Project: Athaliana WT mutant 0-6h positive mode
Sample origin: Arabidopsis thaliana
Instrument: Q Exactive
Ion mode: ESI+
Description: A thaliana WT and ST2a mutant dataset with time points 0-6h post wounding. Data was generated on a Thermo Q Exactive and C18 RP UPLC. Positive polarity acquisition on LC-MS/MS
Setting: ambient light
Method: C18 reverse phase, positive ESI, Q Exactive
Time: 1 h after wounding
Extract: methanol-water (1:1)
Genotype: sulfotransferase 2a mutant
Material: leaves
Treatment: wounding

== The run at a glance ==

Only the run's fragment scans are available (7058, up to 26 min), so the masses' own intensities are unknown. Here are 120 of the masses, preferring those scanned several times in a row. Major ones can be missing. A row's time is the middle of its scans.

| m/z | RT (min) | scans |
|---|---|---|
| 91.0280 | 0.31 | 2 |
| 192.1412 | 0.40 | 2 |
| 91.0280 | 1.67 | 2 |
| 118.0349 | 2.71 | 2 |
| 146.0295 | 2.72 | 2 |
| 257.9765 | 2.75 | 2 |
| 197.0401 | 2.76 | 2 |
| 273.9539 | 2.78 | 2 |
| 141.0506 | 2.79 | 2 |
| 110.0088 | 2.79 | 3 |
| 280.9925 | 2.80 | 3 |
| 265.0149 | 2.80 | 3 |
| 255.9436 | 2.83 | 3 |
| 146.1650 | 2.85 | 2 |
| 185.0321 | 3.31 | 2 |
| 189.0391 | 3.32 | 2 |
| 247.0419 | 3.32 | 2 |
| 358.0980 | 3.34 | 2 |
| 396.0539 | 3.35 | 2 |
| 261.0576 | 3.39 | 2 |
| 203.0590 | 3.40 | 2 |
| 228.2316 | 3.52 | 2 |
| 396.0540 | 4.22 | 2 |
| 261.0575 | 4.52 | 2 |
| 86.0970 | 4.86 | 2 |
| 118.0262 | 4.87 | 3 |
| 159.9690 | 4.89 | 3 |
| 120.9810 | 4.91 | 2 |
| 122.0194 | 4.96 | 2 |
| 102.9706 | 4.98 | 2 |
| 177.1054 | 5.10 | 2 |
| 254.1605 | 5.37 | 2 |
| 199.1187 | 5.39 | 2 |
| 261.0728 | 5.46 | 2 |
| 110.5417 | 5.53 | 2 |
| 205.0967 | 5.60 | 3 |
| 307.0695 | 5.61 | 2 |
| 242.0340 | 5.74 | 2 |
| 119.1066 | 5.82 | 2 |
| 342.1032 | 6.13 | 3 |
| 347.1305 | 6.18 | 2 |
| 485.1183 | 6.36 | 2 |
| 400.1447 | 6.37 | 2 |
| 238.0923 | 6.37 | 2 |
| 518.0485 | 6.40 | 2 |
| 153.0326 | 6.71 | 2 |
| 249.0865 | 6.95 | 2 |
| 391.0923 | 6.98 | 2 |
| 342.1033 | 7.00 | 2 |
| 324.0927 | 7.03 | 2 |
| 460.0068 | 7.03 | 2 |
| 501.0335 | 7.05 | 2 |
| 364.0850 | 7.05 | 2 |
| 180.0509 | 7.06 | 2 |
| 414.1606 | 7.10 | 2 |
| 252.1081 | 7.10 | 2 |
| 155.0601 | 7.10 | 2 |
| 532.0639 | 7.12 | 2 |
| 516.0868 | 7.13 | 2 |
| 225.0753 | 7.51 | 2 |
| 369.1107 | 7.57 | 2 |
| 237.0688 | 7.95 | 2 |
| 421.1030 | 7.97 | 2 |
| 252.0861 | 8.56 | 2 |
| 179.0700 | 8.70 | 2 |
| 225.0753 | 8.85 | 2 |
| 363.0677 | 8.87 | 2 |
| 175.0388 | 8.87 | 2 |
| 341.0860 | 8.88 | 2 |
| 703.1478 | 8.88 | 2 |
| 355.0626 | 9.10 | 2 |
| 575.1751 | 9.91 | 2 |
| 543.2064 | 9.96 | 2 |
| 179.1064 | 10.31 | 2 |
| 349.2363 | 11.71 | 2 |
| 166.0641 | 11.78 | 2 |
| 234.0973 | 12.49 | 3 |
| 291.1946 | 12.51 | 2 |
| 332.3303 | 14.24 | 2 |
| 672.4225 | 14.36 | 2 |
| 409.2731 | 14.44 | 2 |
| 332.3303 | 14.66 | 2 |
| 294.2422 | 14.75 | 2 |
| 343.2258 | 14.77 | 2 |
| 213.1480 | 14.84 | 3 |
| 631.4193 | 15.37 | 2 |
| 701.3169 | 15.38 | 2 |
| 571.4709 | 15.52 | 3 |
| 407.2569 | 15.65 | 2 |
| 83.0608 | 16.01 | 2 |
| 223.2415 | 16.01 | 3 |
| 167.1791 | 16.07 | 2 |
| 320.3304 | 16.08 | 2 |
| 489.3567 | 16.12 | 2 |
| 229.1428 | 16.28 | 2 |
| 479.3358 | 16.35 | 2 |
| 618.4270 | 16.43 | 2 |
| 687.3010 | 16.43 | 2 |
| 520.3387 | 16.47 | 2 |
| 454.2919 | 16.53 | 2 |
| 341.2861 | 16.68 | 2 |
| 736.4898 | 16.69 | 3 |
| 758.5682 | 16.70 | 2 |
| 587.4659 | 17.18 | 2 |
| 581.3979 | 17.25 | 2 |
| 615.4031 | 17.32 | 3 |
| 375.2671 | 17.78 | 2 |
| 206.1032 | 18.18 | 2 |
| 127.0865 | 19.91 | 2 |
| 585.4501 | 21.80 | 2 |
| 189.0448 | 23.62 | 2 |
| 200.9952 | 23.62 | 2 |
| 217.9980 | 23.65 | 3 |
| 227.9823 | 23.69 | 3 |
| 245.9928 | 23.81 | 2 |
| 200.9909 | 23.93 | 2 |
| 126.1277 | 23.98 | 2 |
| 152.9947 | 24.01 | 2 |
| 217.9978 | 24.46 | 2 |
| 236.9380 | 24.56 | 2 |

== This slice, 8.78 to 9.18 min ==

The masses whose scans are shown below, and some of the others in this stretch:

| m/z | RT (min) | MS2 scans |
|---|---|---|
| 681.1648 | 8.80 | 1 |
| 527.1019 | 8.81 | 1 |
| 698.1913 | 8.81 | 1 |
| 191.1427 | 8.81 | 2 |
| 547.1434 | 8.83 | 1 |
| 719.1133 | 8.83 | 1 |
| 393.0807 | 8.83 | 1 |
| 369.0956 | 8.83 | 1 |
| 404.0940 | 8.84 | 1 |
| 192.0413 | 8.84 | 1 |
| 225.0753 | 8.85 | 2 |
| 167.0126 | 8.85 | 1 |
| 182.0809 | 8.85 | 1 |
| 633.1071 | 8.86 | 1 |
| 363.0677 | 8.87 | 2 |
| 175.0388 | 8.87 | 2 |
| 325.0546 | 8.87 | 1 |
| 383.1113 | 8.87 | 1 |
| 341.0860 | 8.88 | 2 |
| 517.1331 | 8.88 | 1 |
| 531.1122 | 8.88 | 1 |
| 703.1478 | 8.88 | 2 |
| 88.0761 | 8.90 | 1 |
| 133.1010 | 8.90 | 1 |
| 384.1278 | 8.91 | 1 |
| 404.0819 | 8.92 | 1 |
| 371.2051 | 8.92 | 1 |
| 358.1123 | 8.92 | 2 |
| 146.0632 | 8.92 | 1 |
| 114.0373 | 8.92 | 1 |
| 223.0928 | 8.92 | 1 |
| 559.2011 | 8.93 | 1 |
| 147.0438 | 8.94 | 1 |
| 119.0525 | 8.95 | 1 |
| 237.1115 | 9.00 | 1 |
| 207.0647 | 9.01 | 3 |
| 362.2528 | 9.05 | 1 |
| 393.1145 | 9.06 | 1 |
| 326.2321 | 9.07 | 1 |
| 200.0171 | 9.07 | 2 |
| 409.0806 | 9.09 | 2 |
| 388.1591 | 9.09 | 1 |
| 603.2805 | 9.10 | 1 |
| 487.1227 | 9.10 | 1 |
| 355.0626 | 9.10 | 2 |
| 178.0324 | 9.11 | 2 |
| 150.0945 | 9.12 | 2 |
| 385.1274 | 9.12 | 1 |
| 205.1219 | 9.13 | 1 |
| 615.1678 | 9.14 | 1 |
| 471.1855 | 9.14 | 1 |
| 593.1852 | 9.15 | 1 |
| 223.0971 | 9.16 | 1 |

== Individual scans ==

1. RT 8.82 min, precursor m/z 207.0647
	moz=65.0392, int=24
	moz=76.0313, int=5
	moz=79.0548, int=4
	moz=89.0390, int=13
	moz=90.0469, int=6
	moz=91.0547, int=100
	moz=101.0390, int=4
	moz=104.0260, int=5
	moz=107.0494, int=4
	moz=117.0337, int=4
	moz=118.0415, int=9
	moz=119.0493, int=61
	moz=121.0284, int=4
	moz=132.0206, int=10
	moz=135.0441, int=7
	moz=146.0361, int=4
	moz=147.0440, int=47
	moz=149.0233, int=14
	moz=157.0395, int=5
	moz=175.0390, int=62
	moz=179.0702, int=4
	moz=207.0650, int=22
Ion formula C11H11O4+; adduct and structure open. (p = 1.00). Likely class: Cinnamic acids and derivatives.
Assigned peaks: 65.0392 = C5H5+ | 89.0390 = C7H5+ | 91.0547 = C7H7+ | 119.0493 = C8H7O+ (C3H4O3 lost) | 121.0284 = C7H5O2+ (C4H6O2 lost) | 135.0441 = C8H7O2+ (C3H4O2 lost) | 147.0440 = C9H7O2+ (C2H4O2 lost) | 149.0233 = C8H5O3+ (C3H6O lost) | 175.0390 = C10H7O3+ (CH4O lost) | 207.0650 = C11H11O4+ precursor

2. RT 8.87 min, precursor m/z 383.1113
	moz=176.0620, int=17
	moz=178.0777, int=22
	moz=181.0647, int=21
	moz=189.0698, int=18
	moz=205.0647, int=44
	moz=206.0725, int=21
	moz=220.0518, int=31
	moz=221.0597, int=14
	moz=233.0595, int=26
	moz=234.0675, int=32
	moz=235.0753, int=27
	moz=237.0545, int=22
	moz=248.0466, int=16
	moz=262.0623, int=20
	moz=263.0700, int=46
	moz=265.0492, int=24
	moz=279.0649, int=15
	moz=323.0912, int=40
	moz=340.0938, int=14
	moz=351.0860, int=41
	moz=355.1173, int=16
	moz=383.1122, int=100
C21H19O7+; most likely C21H18O7 as [M+H]+. No structure assigned. (p = 0.75).
Assigned peaks: 176.0620 = C14H8+• | 178.0777 = C14H10+• | 181.0647 = C13H9O+ | 189.0698 = C15H9+ | 205.0647 = C15H9O+ | 206.0725 = C15H10O+• | 220.0518 = C15H8O2+• | 221.0597 = C15H9O2+ | 233.0595 = C16H9O2+ | 234.0675 = C16H10O2+• | 235.0753 = C16H11O2+ | 237.0545 = C15H9O3+ | 262.0623 = C17H10O3+• | 263.0700 = C17H11O3+ | 265.0492 = C16H9O4+ | 279.0649 = C17H11O4+ | 323.0912 = C19H15O5+ (C2H4O2 lost) | 340.0938 = C19H16O6+• | 351.0860 = C20H15O6+ (CH4O lost) | 355.1173 = C20H19O6+ (CO lost) | 383.1122 = C21H19O7+ precursor

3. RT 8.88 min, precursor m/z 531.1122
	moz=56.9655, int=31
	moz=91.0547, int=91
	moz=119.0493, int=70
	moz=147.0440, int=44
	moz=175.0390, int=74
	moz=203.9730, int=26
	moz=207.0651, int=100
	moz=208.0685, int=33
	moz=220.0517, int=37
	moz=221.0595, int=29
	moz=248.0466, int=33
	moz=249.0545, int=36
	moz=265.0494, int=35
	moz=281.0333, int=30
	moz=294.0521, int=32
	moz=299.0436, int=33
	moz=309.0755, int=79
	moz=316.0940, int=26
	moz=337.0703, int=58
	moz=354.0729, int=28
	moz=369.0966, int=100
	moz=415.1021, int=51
Ion formula probably C25H23O13+. (p = 0.63).
Assigned peaks: 91.0547 = C7H7+ | 119.0493 = C8H7O+ | 147.0440 = C9H7O2+ | 175.0390 = C10H7O3+ | 207.0651 = C11H11O4+ | 220.0517 = C15H8O2+• | 221.0595 = C15H9O2+ | 249.0545 = C16H9O3+ | 265.0494 = C16H9O4+ | 294.0521 = C17H10O5+• | 309.0755 = C18H13O5+ | 316.0940 = C17H16O6+• | 337.0703 = C19H13O6+ | 354.0729 = C19H14O7+• | 369.0966 = C20H17O7+ | 415.1021 = C21H19O9+

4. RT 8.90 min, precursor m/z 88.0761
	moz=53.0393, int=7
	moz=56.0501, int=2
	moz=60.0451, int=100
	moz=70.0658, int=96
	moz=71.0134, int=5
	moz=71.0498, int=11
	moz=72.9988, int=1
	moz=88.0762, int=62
C4H10NO+; most likely C4H9NO as [M+H]+. No structure assigned. (p = 0.91).
Possible structures for C4H9NO [M+H]+ (probability): N-ethylacetamide, CCNC(C)=O 0.41 | 3-methylazetidin-2-ol, CC1CNC1O 0.06 | 1-methylazetidin-2-ol, CN1CCC1O 0.06 | 2-methylazetidin-2-ol, CC1(O)CCN1 0.04 | other 0.43
Assigned peaks: 53.0393 = C4H5+ (H2O + NH3 lost) | 60.0451 = C2H6NO+ (C2H4 lost) | 70.0658 = C4H8N+ (H2O lost) | 71.0498 = C4H7O+ (NH3 lost) | 88.0762 = C4H10NO+ precursor

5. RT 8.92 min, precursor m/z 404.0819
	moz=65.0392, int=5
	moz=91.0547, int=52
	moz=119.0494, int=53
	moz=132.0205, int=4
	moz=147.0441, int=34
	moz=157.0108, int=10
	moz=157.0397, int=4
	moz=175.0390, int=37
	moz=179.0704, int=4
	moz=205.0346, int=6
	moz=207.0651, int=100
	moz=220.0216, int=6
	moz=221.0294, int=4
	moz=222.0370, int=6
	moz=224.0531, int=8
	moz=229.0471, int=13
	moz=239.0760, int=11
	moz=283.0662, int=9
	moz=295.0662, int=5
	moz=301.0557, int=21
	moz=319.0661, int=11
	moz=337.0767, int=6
Precursor ion composition C15H18NO12+; no structure assigned.
Assigned peaks: 65.0392 = C5H5+ | 91.0547 = C7H7+ | 119.0494 = C8H7O+ | 147.0441 = C9H7O2+ | 175.0390 = C10H7O3+ | 179.0704 = C10H11O3+ | 205.0346 = C7H9O7+ | 207.0651 = C11H11O4+ | 221.0294 = C7H9O8+ | 283.0662 = C9H15O10+ | 295.0662 = C10H15O10+ | 301.0557 = C12H13O9+ | 319.0661 = C12H15O10+ (C3H3NO2 lost) | 337.0767 = C12H17O11+ (C3HNO lost)

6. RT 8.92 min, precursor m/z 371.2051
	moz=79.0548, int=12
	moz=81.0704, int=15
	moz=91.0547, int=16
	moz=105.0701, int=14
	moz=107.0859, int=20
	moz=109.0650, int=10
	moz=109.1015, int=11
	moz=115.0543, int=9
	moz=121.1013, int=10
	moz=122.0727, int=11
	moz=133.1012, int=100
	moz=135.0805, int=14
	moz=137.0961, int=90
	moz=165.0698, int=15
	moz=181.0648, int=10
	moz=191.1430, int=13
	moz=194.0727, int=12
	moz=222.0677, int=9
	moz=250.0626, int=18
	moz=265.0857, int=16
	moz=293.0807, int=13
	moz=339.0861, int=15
Ion formula probably C19H31O7+. (p = 0.89).
Assigned peaks: 79.0548 = C6H7+ | 81.0704 = C6H9+ | 91.0547 = C7H7+ | 105.0701 = C8H9+ | 107.0859 = C8H11+ | 109.0650 = C7H9O+ | 109.1015 = C8H13+ | 115.0543 = C9H7+ | 121.1013 = C9H13+ | 122.0727 = C8H10O+• | 133.1012 = C10H13+ | 135.0805 = C9H11O+ | 137.0961 = C9H13O+ | 165.0698 = C13H9+ | 181.0648 = C13H9O+ | 191.1430 = C13H19O+ | 194.0727 = C14H10O+•

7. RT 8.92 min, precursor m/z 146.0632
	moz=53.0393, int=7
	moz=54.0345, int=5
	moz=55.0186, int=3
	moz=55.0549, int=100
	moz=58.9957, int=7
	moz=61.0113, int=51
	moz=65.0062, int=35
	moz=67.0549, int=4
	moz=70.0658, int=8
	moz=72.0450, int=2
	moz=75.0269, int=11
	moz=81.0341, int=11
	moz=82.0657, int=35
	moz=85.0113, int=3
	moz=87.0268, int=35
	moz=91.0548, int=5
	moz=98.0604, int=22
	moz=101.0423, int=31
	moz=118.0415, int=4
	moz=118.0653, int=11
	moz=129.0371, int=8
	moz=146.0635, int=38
Ion formula C6H12NOS+; adduct and structure open. (p = 1.00). Likely class: Sulfoxides.
Assigned peaks: 53.0393 = C4H5+ (C2H7NOS lost) | 54.0345 = C3H4N+ (C3H8OS lost) | 55.0549 = C4H7+ (C2H5NOS lost) | 58.9957 = C2H3S+ (C4H9NO lost) | 61.0113 = C2H5S+ (C4H7NO lost) | 65.0062 = CH5OS+ (C5H7N lost) | 67.0549 = C5H7+ (CH5NOS lost) | 70.0658 = C4H8N+ (C2H4OS lost) | 75.0269 = C3H7S+ (C3H5NO lost) | 81.0341 = C5H5O+ | 82.0657 = C5H8N+ (CH4OS lost) | 87.0268 = C4H7S+ (C2H5NO lost) | 98.0604 = C5H8NO+ (CH4S lost) | 101.0423 = C5H9S+ (CH3NO lost) | 129.0371 = C6H9OS+ (NH3 lost) | 146.0635 = C6H12NOS+ precursor

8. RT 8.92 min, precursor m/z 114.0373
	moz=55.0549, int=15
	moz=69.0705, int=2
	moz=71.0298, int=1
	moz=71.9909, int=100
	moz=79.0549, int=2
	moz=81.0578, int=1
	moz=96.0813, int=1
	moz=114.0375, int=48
Ion formula C5H8NS+; adduct and structure open. May be an in-source fragment. (p = 1.00).
Assigned peaks: 55.0549 = C4H7+ (CHNS lost) | 71.9909 = C2H2NS+ (C3H6 lost) | 114.0375 = C5H8NS+ precursor

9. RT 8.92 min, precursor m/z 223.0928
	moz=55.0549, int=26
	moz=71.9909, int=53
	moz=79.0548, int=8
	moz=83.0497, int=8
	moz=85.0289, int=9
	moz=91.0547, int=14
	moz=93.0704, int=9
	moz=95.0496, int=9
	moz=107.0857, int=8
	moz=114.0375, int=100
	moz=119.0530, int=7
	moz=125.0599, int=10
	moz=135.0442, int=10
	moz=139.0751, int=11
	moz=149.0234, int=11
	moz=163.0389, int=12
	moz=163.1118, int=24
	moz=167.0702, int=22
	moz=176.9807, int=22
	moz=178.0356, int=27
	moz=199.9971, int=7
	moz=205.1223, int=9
Mass differences fit C2H7N to 178.0356. Small ions: 125.0599 C7H9O2+, 107.0857 C8H11+, 95.0496 C6H7O+, 93.0704 C7H9+, 85.0289 C4H5O2+, 83.0497 C5H7O+, 79.0548 C6H7+, 55.0549 C4H7+. Ranked ion formulas (unconfirmed): C8H19N2OS2+, score 0.21.

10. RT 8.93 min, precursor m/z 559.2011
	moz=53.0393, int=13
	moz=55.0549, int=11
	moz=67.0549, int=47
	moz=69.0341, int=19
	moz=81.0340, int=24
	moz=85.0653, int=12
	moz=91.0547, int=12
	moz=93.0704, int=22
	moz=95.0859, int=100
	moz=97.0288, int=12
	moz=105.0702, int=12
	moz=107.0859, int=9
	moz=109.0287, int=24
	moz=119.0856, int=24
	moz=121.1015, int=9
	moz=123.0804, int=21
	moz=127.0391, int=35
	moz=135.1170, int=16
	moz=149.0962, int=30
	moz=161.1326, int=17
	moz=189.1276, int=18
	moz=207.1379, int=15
Ion formula C25H35O14+; adduct and structure open. (p = 0.98).
Assigned peaks: 53.0393 = C4H5+ | 55.0549 = C4H7+ | 67.0549 = C5H7+ | 69.0341 = C4H5O+ | 81.0340 = C5H5O+ | 85.0653 = C5H9O+ | 91.0547 = C7H7+ | 93.0704 = C7H9+ | 95.0859 = C7H11+ | 97.0288 = C5H5O2+ | 105.0702 = C8H9+ | 107.0859 = C8H11+ | 109.0287 = C6H5O2+ | 119.0856 = C9H11+ | 121.1015 = C9H13+ | 123.0804 = C8H11O+ | 127.0391 = C6H7O3+ | 135.1170 = C10H15+ | 149.0962 = C10H13O+ | 161.1326 = C12H17+ | 189.1276 = C13H17O+ | 207.1379 = C13H19O2+

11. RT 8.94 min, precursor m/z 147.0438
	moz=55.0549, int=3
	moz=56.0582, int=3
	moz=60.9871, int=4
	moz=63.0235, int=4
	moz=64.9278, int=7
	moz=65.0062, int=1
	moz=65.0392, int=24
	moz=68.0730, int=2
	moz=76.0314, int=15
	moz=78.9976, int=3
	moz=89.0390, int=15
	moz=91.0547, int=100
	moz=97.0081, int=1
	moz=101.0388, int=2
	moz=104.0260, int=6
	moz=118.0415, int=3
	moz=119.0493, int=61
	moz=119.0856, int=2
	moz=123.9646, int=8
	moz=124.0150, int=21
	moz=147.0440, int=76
Ion formula C9H7O2+; adduct and structure open. May be an in-source fragment. (p = 0.98).
Assigned peaks: 65.0392 = C5H5+ (C4H2O2 lost) | 76.0314 = C6H4+• | 89.0390 = C7H5+ (C2H2O2 lost) | 91.0547 = C7H7+ (C2O2 lost) | 119.0493 = C8H7O+ (CO lost) | 147.0440 = C9H7O2+ precursor

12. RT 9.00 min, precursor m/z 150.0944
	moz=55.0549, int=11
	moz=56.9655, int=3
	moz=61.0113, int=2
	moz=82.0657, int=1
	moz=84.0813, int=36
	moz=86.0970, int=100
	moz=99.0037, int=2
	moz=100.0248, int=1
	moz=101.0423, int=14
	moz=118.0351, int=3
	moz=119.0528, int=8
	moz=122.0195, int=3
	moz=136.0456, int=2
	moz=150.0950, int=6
C6H16NOS+; most likely C6H15NOS as [M+H]+. No structure assigned. (p = 0.97). Likely class: Organonitrogen compounds.
Assigned peaks: 55.0549 = C4H7+ | 84.0813 = C5H10N+ | 86.0970 = C5H12N+ (CH4OS lost) | 101.0423 = C5H9S+ | 119.0528 = C5H11OS+ (CH5N lost) | 150.0950 = C6H16NOS+ precursor

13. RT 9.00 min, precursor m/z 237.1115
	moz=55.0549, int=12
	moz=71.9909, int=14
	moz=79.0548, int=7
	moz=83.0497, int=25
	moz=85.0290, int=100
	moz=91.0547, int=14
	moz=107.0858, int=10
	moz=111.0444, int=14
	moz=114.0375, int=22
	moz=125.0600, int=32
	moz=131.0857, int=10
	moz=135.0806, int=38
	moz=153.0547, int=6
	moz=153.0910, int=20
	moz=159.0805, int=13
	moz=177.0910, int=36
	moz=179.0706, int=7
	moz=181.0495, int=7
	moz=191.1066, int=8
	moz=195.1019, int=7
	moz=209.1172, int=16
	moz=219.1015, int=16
Ion formula C13H17O4+; adduct and structure open. (p = 0.99).
Assigned peaks: 55.0549 = C4H7+ | 79.0548 = C6H7+ | 83.0497 = C5H7O+ | 85.0290 = C4H5O2+ | 91.0547 = C7H7+ | 107.0858 = C8H11+ | 111.0444 = C6H7O2+ | 125.0600 = C7H9O2+ | 131.0857 = C10H11+ | 135.0806 = C9H11O+ | 153.0547 = C8H9O3+ (C5H8O lost) | 153.0910 = C9H13O2+ (C4H4O2 lost) | 159.0805 = C11H11O+ (C2H6O3 lost) | 177.0910 = C11H13O2+ (C2H4O2 lost) | 179.0706 = C10H11O3+ (C3H6O lost) | 181.0495 = C9H9O4+ (C4H8 lost) | 191.1066 = C12H15O2+ (CH2O2 lost) | 195.1019 = C11H15O3+ (C2H2O lost) | 209.1172 = C12H17O3+ (CO lost) | 219.1015 = C13H15O3+ (H2O lost)

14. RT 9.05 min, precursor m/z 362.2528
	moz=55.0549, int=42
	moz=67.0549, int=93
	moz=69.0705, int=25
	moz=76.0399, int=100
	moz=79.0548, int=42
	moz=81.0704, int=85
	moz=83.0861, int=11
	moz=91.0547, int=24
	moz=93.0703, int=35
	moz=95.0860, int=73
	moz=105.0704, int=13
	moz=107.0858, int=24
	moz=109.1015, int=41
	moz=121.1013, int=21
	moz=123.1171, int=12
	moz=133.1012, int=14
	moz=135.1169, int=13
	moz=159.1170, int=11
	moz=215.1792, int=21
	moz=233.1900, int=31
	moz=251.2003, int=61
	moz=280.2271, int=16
C18H36NO6+; most likely C18H35NO6 as [M+H]+. No structure assigned. (p = 0.96). Likely class: Carboxylic acids and derivatives.
Possible structures for C18H35NO6 [M+H]+ (probability): O=C(O)CNC(=O)CCCCCCCC(O)C(O)CCCCCCO (in silico) 0.16 | other 0.84
Assigned peaks: 55.0549 = C4H7+ | 67.0549 = C5H7+ | 69.0705 = C5H9+ | 76.0399 = C2H6NO2+ | 79.0548 = C6H7+ | 81.0704 = C6H9+ | 83.0861 = C6H11+ | 91.0547 = C7H7+ | 93.0703 = C7H9+ | 95.0860 = C7H11+ | 105.0704 = C8H9+ | 107.0858 = C8H11+ | 109.1015 = C8H13+ | 121.1013 = C9H13+ | 123.1171 = C9H15+ | 133.1012 = C10H13+ | 135.1169 = C10H15+ | 159.1170 = C12H15+ | 215.1792 = C16H23+ | 233.1900 = C16H25O+ | 251.2003 = C16H27O2+ | 280.2271 = C17H30NO2+

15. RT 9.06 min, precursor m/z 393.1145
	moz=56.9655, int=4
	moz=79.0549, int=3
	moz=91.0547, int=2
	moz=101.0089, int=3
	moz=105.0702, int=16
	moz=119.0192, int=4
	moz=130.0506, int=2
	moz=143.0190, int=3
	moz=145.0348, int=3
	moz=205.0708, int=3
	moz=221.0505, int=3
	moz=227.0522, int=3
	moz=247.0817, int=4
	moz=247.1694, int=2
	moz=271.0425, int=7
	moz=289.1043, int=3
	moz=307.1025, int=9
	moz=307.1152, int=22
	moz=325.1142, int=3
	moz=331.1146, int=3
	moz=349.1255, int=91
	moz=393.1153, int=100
C17H22NaO9+; most likely C17H22O9 as [M+Na]+. No structure assigned. (p = 0.94).
Possible structures for C17H22O9 [M+Na]+ (probability): O=C(O)CC(=O)OCC1OC(OCCc2ccccc2)C(O)C(O)C1O (in silico) 0.21 | other 0.79
Assigned peaks: 105.0702 = C8H9+ | 247.0817 = C10H15O7+ | 271.0425 = C9H12NaO8+ | 307.1025 = C12H19O9+ (C5H3Na lost) | 307.1152 = C14H20NaO6+ (C3H2O3 lost) | 349.1255 = C16H22NaO7+ (CO2 lost) | 393.1153 = C17H22NaO9+ precursor

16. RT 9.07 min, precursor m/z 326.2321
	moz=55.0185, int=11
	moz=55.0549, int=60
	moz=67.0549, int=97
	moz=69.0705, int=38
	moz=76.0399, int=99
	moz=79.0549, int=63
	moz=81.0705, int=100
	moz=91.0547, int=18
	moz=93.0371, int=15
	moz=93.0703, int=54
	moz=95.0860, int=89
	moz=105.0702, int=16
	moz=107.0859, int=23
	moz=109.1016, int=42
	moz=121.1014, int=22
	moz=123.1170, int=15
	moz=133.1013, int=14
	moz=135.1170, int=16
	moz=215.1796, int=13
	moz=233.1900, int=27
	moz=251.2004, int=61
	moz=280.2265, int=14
Comes out with scan 14, and together they fit one molecule, C18H35NO6, as [M+H]+ there and [M+H-2H2O]+ here. From this scan alone: Tentatively the lipid FA 16:2;O amide of glycine (C18H31NO4, [M+H]+). (p = 0.68).
Assigned peaks: 55.0185 = C3H3O+ | 55.0549 = C4H7+ | 67.0549 = C5H7+ | 69.0705 = C5H9+ | 76.0399 = C2H6NO2+ | 79.0549 = C6H7+ | 81.0705 = C6H9+ | 91.0547 = C7H7+ | 93.0703 = C7H9+ | 95.0860 = C7H11+ | 105.0702 = C8H9+ | 107.0859 = C8H11+ | 109.1016 = C8H13+ | 121.1014 = C9H13+ | 123.1170 = C9H15+ | 133.1013 = C10H13+ | 135.1170 = C10H15+ | 215.1796 = C16H23+ | 233.1900 = C16H25O+ (C2H7NO3 lost) | 251.2004 = C16H27O2+ (C2H5NO2 lost)

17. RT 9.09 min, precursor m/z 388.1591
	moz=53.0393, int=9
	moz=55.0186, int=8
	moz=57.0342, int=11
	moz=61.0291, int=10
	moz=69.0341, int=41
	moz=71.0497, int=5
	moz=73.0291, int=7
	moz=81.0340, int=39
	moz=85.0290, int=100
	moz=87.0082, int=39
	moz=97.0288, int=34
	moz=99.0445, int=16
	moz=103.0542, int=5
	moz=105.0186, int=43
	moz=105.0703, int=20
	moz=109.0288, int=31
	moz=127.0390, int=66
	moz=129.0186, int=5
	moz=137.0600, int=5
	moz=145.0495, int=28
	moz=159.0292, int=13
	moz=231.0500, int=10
Appears at about the same time as scan 15, and the two masses fit one molecule, C17H22O9, as [M+Na]+ there and [M+NH4]+ here. That would make the ion C17H26NO9+.
Possible structures for C17H22O9 [M+NH4]+ (probability): O=C(O)CC(=O)OCC1OC(OCCc2ccccc2)C(O)C(O)C1O (in silico) 0.15 | other 0.85
Assigned peaks: 53.0393 = C4H5+ | 55.0186 = C3H3O+ | 57.0342 = C3H5O+ | 61.0291 = C2H5O2+ | 69.0341 = C4H5O+ | 71.0497 = C4H7O+ | 73.0291 = C3H5O2+ | 81.0340 = C5H5O+ | 85.0290 = C4H5O2+ | 87.0082 = C3H3O3+ | 97.0288 = C5H5O2+ | 99.0445 = C5H7O2+ | 103.0542 = C8H7+ | 105.0186 = C3H5O4+ | 105.0703 = C8H9+ | 109.0288 = C6H5O2+ | 127.0390 = C6H7O3+ | 129.0186 = C5H5O4+ | 137.0600 = C8H9O2+ | 145.0495 = C6H9O4+ | 159.0292 = C6H7O5+ | 231.0500 = C9H11O7+

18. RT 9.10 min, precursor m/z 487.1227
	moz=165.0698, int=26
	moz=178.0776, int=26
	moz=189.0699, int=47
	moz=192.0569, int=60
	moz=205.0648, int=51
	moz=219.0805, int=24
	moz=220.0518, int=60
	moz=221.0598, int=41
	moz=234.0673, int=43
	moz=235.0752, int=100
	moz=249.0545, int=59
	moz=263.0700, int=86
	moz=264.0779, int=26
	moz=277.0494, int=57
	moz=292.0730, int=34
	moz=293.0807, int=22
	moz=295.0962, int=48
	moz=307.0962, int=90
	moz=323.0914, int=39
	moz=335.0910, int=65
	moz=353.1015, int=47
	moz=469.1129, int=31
Ion formula C24H23O11+; adduct and structure open. (p = 0.93).
Assigned peaks: 165.0698 = C13H9+ | 178.0776 = C14H10+• | 189.0699 = C15H9+ | 192.0569 = C14H8O+• | 205.0648 = C15H9O+ | 219.0805 = C16H11O+ | 220.0518 = C15H8O2+• | 221.0598 = C15H9O2+ | 234.0673 = C16H10O2+• | 235.0752 = C16H11O2+ | 249.0545 = C16H9O3+ | 263.0700 = C17H11O3+ | 264.0779 = C17H12O3+• | 277.0494 = C17H9O4+ | 292.0730 = C18H12O4+• | 293.0807 = C18H13O4+ | 295.0962 = C18H15O4+ | 307.0962 = C19H15O4+ | 323.0914 = C19H15O5+ | 335.0910 = C20H15O5+ | 353.1015 = C20H17O6+ | 469.1129 = C24H21O10+ (H2O lost)

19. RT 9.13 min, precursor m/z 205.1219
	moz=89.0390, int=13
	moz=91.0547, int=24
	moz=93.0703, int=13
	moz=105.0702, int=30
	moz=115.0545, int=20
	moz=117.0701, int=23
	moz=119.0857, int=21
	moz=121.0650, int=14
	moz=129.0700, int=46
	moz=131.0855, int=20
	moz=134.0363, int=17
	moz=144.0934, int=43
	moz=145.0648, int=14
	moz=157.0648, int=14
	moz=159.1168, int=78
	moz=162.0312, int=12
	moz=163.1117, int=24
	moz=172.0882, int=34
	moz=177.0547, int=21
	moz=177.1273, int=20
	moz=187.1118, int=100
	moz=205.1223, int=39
Ion formula C13H17O2+; adduct and structure open. (p = 0.99).
Assigned peaks: 89.0390 = C7H5+ | 91.0547 = C7H7+ | 93.0703 = C7H9+ | 105.0702 = C8H9+ | 115.0545 = C9H7+ (C4H10O2 lost) | 117.0701 = C9H9+ (C4H8O2 lost) | 119.0857 = C9H11+ (C4H6O2 lost) | 121.0650 = C8H9O+ (C5H8O lost) | 129.0700 = C10H9+ (C3H8O2 lost) | 131.0855 = C10H11+ (C3H6O2 lost) | 134.0363 = C8H6O2+• | 144.0934 = C11H12+• | 145.0648 = C10H9O+ (C3H8O lost) | 157.0648 = C11H9O+ | 159.1168 = C12H15+ (CH2O2 lost) | 163.1117 = C11H15O+ (C2H2O lost) | 172.0882 = C12H12O+• | 177.1273 = C12H17O+ (CO lost) | 187.1118 = C13H15O+ (H2O lost) | 205.1223 = C13H17O2+ precursor

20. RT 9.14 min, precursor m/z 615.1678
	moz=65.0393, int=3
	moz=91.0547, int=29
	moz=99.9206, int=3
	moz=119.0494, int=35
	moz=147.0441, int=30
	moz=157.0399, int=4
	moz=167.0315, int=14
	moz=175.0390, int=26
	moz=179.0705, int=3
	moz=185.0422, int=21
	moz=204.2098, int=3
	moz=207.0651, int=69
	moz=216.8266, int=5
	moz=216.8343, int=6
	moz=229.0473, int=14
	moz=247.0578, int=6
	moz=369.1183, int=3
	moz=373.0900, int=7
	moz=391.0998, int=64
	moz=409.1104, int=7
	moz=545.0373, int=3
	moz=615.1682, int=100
[M+Na]+ of C28H32O14; a weak lead is COc1cc(C=CC(=O)OC2OC(CO)C(O)C(OC(=O)C=Cc3cc(OC)c(O)c(OC)c3)C2O)cc(OC)c1O or something close to it. (p = 0.52). Likely class: Cinnamic acids and derivatives.
Assigned peaks: 65.0393 = C5H5+ | 91.0547 = C7H7+ | 119.0494 = C8H7O+ | 147.0441 = C9H7O2+ | 167.0315 = C6H8NaO4+ | 175.0390 = C10H7O3+ | 185.0422 = C6H10NaO5+ | 207.0651 = C11H11O4+ | 229.0473 = C11H10NaO4+ | 247.0578 = C11H12NaO5+ | 373.0900 = C17H18NaO8+ | 391.0998 = C17H20NaO9+ | 409.1104 = C17H22NaO10+ | 615.1682 = C28H32NaO14+ precursor

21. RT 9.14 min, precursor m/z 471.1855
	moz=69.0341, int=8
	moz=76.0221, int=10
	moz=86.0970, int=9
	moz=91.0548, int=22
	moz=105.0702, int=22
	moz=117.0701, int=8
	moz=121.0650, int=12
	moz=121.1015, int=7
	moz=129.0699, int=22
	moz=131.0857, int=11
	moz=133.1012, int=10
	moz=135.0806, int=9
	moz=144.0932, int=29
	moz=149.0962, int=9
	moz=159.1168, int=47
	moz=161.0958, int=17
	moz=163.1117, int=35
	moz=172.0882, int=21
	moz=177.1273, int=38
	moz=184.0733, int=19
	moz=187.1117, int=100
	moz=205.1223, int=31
Ion formula C22H31O11+; adduct and structure open. (p = 0.90).
Assigned peaks: 69.0341 = C4H5O+ | 91.0548 = C7H7+ | 105.0702 = C8H9+ | 117.0701 = C9H9+ | 121.0650 = C8H9O+ | 121.1015 = C9H13+ | 129.0699 = C10H9+ | 131.0857 = C10H11+ | 133.1012 = C10H13+ | 135.0806 = C9H11O+ | 144.0932 = C11H12+• | 149.0962 = C10H13O+ | 159.1168 = C12H15+ | 161.0958 = C11H13O+ | 163.1117 = C11H15O+ | 172.0882 = C12H12O+• | 177.1273 = C12H17O+ | 187.1117 = C13H15O+ | 205.1223 = C13H17O2+

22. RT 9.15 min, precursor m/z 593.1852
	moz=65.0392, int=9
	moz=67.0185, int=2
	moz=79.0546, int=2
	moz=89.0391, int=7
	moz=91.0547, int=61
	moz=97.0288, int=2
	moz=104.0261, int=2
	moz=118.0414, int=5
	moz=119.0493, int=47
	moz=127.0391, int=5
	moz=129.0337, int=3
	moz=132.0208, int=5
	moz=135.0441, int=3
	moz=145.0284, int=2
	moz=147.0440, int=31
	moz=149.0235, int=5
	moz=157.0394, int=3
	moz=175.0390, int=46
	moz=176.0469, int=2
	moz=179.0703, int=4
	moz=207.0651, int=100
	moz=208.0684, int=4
Comes out with scan 20, and the two masses fit one molecule, C28H32O14, as [M+Na]+ there and [M+H]+ here. The ion is then C28H33O14+.
Assigned peaks: 65.0392 = C5H5+ | 89.0391 = C7H5+ | 91.0547 = C7H7+ | 119.0493 = C8H7O+ | 127.0391 = C6H7O3+ | 147.0440 = C9H7O2+ | 149.0235 = C8H5O3+ | 175.0390 = C10H7O3+ | 179.0703 = C10H11O3+ | 207.0651 = C11H11O4+

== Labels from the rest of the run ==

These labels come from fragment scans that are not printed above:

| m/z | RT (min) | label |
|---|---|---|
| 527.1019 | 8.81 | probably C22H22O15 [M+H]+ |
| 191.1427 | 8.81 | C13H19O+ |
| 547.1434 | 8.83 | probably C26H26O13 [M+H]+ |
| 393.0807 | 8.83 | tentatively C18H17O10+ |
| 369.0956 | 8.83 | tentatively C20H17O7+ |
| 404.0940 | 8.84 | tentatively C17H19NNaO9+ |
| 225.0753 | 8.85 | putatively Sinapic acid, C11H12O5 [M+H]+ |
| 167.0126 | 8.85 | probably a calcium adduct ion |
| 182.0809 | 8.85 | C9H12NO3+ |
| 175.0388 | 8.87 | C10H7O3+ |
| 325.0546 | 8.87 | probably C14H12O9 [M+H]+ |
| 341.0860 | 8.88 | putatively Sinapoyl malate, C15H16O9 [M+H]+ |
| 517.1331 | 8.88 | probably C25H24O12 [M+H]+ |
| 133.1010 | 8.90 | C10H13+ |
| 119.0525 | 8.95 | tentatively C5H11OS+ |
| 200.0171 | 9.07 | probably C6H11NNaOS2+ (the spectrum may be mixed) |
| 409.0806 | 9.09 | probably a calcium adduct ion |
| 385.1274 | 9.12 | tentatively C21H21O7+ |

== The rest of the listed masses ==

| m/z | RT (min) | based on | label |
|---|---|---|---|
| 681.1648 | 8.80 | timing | probably [2M+H]+ of the molecule that gives 341.0860 (putatively Sinapoyl malate) |
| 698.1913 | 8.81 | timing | probably [2M+NH4]+ of the molecule that gives 341.0860 (putatively Sinapoyl malate) |
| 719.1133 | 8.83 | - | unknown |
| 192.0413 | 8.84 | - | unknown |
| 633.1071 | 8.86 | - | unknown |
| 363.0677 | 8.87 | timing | probably [M+Na]+ of the molecule that gives 341.0860 (putatively Sinapoyl malate) |
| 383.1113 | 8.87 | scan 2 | probably C21H18O7 [M+H]+ |
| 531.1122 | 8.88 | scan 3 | tentatively C25H23O13+ |
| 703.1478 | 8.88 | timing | probably [2M+Na]+ of the molecule that gives 341.0860 (putatively Sinapoyl malate) |
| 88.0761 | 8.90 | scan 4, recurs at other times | probably C4H9NO [M+H]+ (perhaps background, or a peak's tail) |
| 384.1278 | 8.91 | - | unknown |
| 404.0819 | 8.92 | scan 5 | C15H18NO12+ |
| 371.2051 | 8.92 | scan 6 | tentatively C19H31O7+ |
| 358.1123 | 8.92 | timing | probably [M+NH4]+ of the molecule that gives 341.0860 (putatively Sinapoyl malate) |
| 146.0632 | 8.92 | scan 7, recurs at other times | C6H12NOS+ (perhaps background, or a peak's tail) |
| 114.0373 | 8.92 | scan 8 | C5H8NS+ |
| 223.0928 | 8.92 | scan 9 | unknown |
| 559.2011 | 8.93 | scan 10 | C25H35O14+ |
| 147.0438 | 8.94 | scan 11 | C9H7O2+ |
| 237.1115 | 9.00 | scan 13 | C13H17O4+ |
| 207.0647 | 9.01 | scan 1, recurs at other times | C11H11O4+ (perhaps background, or a peak's tail) |
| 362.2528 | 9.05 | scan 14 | probably C18H35NO6 [M+H]+ |
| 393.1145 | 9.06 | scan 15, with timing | probably [M+Na]+ of the molecule that gives 388.1591 (C17H22O9) |
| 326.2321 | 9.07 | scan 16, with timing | tentatively FA 16:2;O amide of glycine, C18H31NO4 [M+H]+, though it may just be [M+H-2H2O]+ of the molecule that gives 362.2528 (C18H35NO6) |
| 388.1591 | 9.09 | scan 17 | probably C17H22O9 [M+NH4]+ |
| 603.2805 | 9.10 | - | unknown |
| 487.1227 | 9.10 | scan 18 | C24H23O11+ |
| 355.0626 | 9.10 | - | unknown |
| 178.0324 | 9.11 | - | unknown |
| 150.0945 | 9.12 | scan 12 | probably C6H15NOS [M+H]+ |
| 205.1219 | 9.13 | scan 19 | C13H17O2+ |
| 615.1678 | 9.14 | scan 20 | tentatively COc1cc(C=CC(=O)OC2OC(CO)C(O)C(OC(=O)C=Cc3cc(OC)c(O)c(OC)c3)C2O)cc(OC)c1O or an isomer, C28H32O14 [M+Na]+ |
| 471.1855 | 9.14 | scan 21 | C22H31O11+ |
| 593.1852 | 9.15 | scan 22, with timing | probably [M+H]+ of the molecule that gives 615.1678 (C28H32O14) |
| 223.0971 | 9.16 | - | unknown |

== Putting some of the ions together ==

- At 8.88 min, 6 masses probably come from one molecule, putatively Sinapoyl malate (C15H16O9): 341.0860 [M+H]+, 363.0677 [M+Na]+, 358.1123 [M+NH4]+, 681.1648 [2M+H]+, 703.1478 [2M+Na]+ and 698.1913 [2M+NH4]+.
- At 9.09 min, 2 masses probably come from one molecule, C17H22O9: 388.1591 [M+NH4]+ and 393.1145 [M+Na]+.
- At 9.14 min, 2 masses probably come from one molecule, tentatively COc1cc(C=CC(=O)OC2OC(CO)C(O)C(OC(=O)C=Cc3cc(OC)c(O)c(OC)c3)C2O)cc(OC)c1O or an isomer (C28H32O14): 615.1678 [M+Na]+ and 593.1852 [M+H]+.